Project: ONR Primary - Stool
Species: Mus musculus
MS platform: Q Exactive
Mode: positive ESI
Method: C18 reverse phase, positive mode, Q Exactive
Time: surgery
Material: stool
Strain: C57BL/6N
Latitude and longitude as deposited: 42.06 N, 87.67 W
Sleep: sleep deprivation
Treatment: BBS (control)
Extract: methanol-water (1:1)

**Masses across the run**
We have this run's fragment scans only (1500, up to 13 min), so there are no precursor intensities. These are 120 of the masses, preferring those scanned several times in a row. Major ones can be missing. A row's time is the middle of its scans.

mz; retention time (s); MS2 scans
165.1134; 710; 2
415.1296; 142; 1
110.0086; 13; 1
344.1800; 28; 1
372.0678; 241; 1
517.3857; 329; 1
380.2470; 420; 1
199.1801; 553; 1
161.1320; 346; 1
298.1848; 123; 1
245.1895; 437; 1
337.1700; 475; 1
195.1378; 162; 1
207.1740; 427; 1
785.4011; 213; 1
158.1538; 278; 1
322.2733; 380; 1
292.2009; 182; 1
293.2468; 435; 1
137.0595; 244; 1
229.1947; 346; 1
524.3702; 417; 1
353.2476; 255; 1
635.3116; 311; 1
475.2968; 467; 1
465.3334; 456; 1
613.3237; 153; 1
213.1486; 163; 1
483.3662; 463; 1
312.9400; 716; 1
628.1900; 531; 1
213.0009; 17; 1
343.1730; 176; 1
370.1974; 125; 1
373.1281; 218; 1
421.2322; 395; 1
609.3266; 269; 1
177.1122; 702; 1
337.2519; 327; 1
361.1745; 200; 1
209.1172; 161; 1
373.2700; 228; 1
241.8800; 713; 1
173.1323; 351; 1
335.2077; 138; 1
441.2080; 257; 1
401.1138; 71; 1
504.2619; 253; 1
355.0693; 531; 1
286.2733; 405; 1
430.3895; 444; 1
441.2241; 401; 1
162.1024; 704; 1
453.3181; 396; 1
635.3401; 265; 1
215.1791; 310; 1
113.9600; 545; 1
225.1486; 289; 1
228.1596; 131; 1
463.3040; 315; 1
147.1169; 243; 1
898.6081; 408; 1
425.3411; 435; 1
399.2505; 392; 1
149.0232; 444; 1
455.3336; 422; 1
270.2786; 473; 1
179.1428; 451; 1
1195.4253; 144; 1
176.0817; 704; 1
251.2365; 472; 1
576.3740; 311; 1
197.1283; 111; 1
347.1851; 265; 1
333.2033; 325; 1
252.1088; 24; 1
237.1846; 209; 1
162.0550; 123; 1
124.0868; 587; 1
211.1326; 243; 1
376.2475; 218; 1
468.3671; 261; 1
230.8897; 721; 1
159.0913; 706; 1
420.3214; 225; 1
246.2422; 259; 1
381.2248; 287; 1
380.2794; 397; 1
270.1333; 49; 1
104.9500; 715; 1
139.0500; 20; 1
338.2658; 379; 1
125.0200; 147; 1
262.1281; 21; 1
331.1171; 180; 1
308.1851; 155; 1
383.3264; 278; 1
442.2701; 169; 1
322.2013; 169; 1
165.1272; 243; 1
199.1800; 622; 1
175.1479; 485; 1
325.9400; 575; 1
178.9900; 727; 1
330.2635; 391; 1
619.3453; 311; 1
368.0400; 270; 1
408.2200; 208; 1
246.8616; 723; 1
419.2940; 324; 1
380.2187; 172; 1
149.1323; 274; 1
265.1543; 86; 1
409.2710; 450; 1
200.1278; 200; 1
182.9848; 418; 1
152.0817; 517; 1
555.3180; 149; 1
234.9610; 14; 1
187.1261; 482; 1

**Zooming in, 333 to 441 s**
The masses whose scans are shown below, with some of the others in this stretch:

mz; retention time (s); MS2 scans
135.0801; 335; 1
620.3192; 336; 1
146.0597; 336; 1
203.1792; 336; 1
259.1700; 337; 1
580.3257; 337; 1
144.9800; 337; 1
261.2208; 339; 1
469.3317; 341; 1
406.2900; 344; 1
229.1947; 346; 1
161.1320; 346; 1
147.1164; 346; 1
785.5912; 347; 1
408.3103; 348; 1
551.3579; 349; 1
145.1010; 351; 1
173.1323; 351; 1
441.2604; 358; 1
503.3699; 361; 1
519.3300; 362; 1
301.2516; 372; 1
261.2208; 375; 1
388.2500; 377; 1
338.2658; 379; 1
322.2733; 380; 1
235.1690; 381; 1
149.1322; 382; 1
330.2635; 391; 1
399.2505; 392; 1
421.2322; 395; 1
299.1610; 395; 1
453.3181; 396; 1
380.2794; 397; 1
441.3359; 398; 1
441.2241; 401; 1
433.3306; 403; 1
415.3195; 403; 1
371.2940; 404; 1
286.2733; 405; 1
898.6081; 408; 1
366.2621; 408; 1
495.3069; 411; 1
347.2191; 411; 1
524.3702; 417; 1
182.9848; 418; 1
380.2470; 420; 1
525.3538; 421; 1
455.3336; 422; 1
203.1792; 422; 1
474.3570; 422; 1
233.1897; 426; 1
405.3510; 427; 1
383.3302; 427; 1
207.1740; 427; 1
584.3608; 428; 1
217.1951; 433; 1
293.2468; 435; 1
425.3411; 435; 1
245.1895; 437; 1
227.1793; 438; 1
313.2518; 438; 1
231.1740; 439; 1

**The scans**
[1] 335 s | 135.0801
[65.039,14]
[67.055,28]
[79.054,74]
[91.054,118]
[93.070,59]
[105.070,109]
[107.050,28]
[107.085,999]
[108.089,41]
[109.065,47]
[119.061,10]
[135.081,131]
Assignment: Ion C9H11O+, likely [M+H]+ of C9H10O; structure open. (p = 0.88). Likely class: Benzene and substituted derivatives.
Candidates for C9H10O [M+H]+, with the chance of each: 3,4-Dimethylbenzaldehyde, Cc1ccc(C=O)cc1C, p=15%; 2,4-Dimethylbenzaldehyde, Cc1ccc(C=O)c(C)c1, p=7%; 3,5-Dimethylbenzaldehyde, Cc1cc(C)cc(C=O)c1, p=4%; none of these, p=74%

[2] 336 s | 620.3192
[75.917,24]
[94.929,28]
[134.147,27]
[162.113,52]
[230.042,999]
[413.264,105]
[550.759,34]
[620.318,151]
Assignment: Tentative composition C29H51NO11P+. Another ion of the same compound would help confirm this. (p = 0.56)

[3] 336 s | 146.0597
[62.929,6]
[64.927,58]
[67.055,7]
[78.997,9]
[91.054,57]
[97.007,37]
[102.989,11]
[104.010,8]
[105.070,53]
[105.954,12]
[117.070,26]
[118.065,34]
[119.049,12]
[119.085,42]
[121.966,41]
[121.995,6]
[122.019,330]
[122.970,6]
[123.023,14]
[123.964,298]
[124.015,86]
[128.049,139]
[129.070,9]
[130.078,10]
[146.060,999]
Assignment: Precursor loses H2O to 128.049, CO to 118.065. Composition C9H8NO+; not identified further.

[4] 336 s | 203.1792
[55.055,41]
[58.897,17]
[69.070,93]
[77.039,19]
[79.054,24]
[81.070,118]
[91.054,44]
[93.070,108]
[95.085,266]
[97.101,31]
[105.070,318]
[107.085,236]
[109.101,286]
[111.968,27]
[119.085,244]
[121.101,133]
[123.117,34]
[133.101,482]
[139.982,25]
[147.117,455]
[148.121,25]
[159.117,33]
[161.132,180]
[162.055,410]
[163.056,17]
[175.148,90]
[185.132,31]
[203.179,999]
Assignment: Composition C15H23+; not identified further. (p = 1.00)

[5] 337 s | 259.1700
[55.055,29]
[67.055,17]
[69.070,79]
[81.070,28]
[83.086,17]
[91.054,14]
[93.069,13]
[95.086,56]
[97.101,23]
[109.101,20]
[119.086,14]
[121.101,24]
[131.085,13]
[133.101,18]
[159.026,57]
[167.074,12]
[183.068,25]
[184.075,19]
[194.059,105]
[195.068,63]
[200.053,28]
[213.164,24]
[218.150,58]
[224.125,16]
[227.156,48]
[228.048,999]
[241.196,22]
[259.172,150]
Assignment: Tentative composition C17H23O2+. A better scan would help confirm this. Some main peaks are unassigned, so the spectrum may be mixed.

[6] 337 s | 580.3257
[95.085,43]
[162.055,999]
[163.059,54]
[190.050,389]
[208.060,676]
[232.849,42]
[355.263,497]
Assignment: Formula candidates: C34H46NO7+ 0.83.

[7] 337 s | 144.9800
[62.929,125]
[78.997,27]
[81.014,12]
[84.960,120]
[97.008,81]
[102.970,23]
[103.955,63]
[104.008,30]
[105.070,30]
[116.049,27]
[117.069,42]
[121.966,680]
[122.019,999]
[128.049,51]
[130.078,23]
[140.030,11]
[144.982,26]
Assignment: Reads as inorganic or metal-containing ion. (p = 0.80)

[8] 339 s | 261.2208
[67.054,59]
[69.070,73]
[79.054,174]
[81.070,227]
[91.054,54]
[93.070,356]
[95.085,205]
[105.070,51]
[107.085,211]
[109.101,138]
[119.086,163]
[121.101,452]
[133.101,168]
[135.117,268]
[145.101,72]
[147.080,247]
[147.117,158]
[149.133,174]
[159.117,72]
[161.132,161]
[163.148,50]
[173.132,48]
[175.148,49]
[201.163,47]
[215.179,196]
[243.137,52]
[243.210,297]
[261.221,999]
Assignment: Fragments: 243.210 C18H27+, 121.101 C9H13+, 93.070 C7H9+. Composition C18H29O+; not identified further. (p = 1.00)

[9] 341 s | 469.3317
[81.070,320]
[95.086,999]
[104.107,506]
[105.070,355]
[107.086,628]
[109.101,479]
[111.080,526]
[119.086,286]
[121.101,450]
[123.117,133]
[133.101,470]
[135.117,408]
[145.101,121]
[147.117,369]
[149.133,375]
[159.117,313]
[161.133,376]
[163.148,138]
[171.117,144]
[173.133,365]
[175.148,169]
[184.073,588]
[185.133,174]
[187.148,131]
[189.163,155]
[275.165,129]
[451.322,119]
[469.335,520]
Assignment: Precursor loses H2O to 451.322. Low-mass fragments fit 111.080 C7H11O+, 109.101 C8H13+, 107.086 C8H11+, 104.107 C5H14NO+, 95.086 C7H11+. Possible markers: 104.107 (choline).

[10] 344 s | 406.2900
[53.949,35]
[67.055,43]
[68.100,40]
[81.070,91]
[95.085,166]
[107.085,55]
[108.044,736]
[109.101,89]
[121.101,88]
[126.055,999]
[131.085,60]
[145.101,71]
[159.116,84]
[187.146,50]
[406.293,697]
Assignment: Low-mass fragments fit 126.055 C6H8NO2+, 109.101 C8H13+, 108.044 C6H6NO+, 95.085 C7H11+, 81.070 C6H9+. Formula candidates: C19H40N3O6+ 0.23.

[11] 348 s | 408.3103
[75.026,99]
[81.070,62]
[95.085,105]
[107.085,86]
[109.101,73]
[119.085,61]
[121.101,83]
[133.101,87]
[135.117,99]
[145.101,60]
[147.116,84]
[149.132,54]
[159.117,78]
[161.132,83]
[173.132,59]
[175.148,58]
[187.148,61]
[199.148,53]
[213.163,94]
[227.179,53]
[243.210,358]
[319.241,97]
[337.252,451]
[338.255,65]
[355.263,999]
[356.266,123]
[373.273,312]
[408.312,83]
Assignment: Precursor loses H2O + NH3 to 373.273. [M+NH4]+ of C24H38O4; a weak lead is 7alpha-hydroxy-3-oxo-5beta-cholan-24-oate, CC(CCC(=O)O)C1CCC2C3C(O)CC4CC(=O)CCC4(C)C3CCC12C or something close to it. (p = 0.67) Likely class: Steroids and steroid derivatives.

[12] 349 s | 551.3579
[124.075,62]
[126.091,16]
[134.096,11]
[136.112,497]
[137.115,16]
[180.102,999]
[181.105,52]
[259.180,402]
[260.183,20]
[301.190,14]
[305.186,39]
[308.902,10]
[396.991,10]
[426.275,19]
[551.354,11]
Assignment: Low-mass fragments fit 136.112 C9H14N+, 124.075 C7H10NO+. Formula candidates: C32H47N4O4+ 0.12.

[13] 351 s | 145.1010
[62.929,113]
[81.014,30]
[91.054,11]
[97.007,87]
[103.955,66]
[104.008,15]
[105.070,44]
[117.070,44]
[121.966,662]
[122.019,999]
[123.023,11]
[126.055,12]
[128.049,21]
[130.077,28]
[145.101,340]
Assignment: Tentative composition C11H13+. May be an in-source fragment. Some main peaks are unassigned, so the spectrum may be mixed.

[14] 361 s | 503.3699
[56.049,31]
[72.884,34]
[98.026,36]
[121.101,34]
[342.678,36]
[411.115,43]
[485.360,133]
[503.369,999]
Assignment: Precursor loses H2O to 485.360. Low-mass fragments fit 121.101 C9H13+, 56.049 C3H6N+.

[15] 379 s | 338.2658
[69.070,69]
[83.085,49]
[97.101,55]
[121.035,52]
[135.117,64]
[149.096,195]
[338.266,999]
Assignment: Ion C18H37NNaO3+, likely [M+Na]+ of C18H37NO3; structure open. (p = 0.83) Likely class: Fatty Acyls. Another ion of the same compound would help confirm this.

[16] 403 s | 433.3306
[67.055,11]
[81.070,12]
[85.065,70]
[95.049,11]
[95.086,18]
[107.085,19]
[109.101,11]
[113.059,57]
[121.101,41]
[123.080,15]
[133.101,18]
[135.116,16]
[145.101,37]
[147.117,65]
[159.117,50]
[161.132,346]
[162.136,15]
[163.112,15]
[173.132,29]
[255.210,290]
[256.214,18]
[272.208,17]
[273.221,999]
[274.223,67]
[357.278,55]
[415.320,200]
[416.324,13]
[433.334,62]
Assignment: Precursor loses H2O to 415.320. [M+H]+ of C27H44O4; a weak lead is Barbourgenin, CC1C2C(CC3C4CCC5CC(O)CCC5(C)C4CCC32C)OC12CCC(CO)CO2 or something close to it. (p = 0.50)

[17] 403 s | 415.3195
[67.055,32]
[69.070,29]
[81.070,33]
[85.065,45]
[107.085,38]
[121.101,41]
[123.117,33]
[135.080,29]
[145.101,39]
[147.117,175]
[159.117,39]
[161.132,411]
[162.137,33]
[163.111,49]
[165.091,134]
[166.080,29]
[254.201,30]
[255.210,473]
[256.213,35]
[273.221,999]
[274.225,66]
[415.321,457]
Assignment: Elutes with scan 16, and together they fit one molecule, C27H44O4, as [M+H]+ there and [M+H-H2O]+ here. So this ion is probably C27H43O3+.
Candidates for C27H42O3 [M+H]+, with the chance of each: CC1COC23OC4CC5C6CCC7CC(O)CCC7(C)C6CCC5(C)C4C2(C)C3C1, p=8%; CC1C=CC2(OC1)OC1CC3C4CCC5CC(O)CCC5(C)C4CCC3(C)C1C2C (in silico), p=7%; none of these, p=85%

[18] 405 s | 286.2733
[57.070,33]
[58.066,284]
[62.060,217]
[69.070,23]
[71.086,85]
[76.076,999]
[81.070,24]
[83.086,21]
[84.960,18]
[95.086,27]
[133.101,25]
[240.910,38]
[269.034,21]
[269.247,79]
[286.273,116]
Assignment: [M+H]+ of C17H35NO2; a weak lead is N-(2-hydroxypropyl)tetradecanamide, CCCCCCCCCCCCCC(=O)NCC(C)O or something close to it. (p = 0.57) Likely class: Fatty Acyls.

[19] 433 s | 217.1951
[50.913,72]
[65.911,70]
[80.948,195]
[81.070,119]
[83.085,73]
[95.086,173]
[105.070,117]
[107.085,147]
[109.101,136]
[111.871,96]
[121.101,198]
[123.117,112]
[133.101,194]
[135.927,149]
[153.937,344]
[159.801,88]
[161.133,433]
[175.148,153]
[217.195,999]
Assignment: Precursor loses C3H6 to 175.148, C4H8 to 161.133. Fragment formulas: 161.133 C12H17+, 121.101 C9H13+. Tentative composition C16H25+. (p = 0.66)

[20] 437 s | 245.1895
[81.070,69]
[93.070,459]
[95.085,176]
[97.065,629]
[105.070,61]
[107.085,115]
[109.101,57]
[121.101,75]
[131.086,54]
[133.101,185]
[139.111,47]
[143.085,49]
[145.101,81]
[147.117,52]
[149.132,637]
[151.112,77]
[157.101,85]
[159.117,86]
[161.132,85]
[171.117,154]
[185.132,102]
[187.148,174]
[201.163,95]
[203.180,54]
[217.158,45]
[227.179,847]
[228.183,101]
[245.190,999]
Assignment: Composition C17H25O+; not identified further. (p = 1.00)

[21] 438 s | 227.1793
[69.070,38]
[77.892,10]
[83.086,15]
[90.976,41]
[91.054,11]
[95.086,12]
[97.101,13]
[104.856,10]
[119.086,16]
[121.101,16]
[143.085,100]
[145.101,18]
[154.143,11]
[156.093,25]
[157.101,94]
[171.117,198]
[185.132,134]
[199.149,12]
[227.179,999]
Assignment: Assigned ions: 185.132 C14H17+, 171.117 C13H15+, 143.085 C11H11+. Composition C17H23+; not identified further. (p = 1.00)

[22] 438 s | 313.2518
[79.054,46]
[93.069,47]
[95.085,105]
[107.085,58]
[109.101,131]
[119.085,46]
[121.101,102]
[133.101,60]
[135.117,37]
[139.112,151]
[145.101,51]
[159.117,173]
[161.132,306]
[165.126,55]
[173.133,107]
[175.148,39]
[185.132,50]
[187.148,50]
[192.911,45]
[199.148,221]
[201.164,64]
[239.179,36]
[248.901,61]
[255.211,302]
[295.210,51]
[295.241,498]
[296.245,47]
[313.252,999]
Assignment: Peaks explained: 295.241 C22H31+, 255.211 C19H27+, 199.148 C15H19+, 161.132 C12H17+. Composition C22H33O+; not identified further. (p = 0.98).
Candidates, with the chance of each: CC(C=O)C1CCC2C3=CC=C4CCCCC4(C)C3CCC21C as [M+H]+, p=11%; CC(C=O)C1CCC2C3CC=C4CC(O)CCC4(C)C3CCC12C as [M+H-H2O]+, p=8%; CC(=O)C1CCC2C3=CC=C4CC(C)CCC4(C)C3CCC12C as [M+H]+, p=4%; CC(=O)C1C(C)CC2C3CCC4CC=CCC4(C)C3=CCC21C as [M+H]+, p=4%; none of these, p=73%

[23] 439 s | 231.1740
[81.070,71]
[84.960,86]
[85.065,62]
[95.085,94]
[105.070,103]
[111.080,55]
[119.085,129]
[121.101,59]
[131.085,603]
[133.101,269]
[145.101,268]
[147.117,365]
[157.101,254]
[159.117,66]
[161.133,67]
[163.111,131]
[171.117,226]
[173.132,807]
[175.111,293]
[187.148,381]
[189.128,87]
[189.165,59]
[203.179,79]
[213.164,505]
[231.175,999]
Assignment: Composition C16H23O+; not identified further. (p = 1.00)

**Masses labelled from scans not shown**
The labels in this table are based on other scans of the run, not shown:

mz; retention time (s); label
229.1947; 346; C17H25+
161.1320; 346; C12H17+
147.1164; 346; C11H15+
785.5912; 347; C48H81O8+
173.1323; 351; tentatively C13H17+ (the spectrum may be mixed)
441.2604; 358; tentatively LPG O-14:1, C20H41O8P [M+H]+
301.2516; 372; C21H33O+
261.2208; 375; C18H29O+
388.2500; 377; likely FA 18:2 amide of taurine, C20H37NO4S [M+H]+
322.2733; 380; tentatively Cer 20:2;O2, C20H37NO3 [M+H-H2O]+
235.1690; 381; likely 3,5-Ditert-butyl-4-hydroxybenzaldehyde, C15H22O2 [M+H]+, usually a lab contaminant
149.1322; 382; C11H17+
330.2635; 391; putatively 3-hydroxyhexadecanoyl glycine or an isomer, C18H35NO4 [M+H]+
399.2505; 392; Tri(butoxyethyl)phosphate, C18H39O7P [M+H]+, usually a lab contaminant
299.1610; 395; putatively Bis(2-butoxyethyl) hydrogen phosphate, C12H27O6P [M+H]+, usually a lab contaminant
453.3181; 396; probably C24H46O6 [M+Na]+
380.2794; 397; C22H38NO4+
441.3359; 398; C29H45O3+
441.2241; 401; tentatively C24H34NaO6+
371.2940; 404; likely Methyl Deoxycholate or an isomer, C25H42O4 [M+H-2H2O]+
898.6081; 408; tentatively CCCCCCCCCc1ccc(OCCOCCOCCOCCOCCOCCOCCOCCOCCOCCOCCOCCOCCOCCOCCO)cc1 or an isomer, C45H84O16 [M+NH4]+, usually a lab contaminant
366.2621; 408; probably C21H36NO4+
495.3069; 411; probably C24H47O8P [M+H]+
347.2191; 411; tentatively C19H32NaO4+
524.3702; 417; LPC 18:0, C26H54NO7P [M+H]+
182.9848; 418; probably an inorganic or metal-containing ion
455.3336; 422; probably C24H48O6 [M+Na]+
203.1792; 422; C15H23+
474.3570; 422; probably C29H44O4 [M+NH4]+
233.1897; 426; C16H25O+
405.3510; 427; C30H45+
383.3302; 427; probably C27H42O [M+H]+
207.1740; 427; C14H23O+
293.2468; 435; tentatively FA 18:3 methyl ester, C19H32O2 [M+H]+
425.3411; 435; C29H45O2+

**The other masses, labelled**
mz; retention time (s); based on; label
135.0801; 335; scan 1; probably C9H10O [M+H]+
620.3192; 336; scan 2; tentatively C29H51NO11P+
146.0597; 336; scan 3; probably C9H8NO+
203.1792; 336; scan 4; C15H23+
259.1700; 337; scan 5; tentatively C17H23O2+ (the spectrum may be mixed)
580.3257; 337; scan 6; not assigned
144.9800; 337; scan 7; probably an inorganic or metal-containing ion
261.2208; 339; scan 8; C18H29O+
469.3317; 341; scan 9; not assigned
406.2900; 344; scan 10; not assigned
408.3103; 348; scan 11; tentatively 7alpha-hydroxy-3-oxo-5beta-cholan-24-oate or an isomer, C24H38O4 [M+NH4]+
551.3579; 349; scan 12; not assigned
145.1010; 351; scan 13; tentatively C11H13+ (the spectrum may be mixed)
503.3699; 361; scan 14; not assigned
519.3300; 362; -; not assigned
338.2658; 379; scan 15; probably C18H37NO3 [M+Na]+
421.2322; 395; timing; probably [M+Na]+ of the molecule that gives 399.2505 (Tri(butoxyethyl)phosphate), usually a lab contaminant
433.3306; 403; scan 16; tentatively Barbourgenin or an isomer, C27H44O4 [M+H]+
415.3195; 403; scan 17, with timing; probably [M+H-H2O]+ of the molecule that gives 433.3306 (tentatively Barbourgenin or an isomer)
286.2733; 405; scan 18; tentatively N-(2-hydroxypropyl)tetradecanamide or an isomer, C17H35NO2 [M+H]+, usually a lab contaminant
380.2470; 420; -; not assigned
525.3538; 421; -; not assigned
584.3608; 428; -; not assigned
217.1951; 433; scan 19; tentatively C16H25+
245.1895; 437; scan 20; C17H25O+
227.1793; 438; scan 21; C17H23+
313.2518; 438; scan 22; C22H33O+
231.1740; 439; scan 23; C16H23O+

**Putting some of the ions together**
- At 392 s, 2 masses probably come from one molecule, Tri(butoxyethyl)phosphate (C18H39O7P), usually a lab contaminant: 399.2505 [M+H]+ and 421.2322 [M+Na]+.
- At 403 s, 2 masses probably come from one molecule, tentatively Barbourgenin or an isomer (C27H44O4): 433.3306 [M+H]+ and 415.3195 [M+H-H2O]+.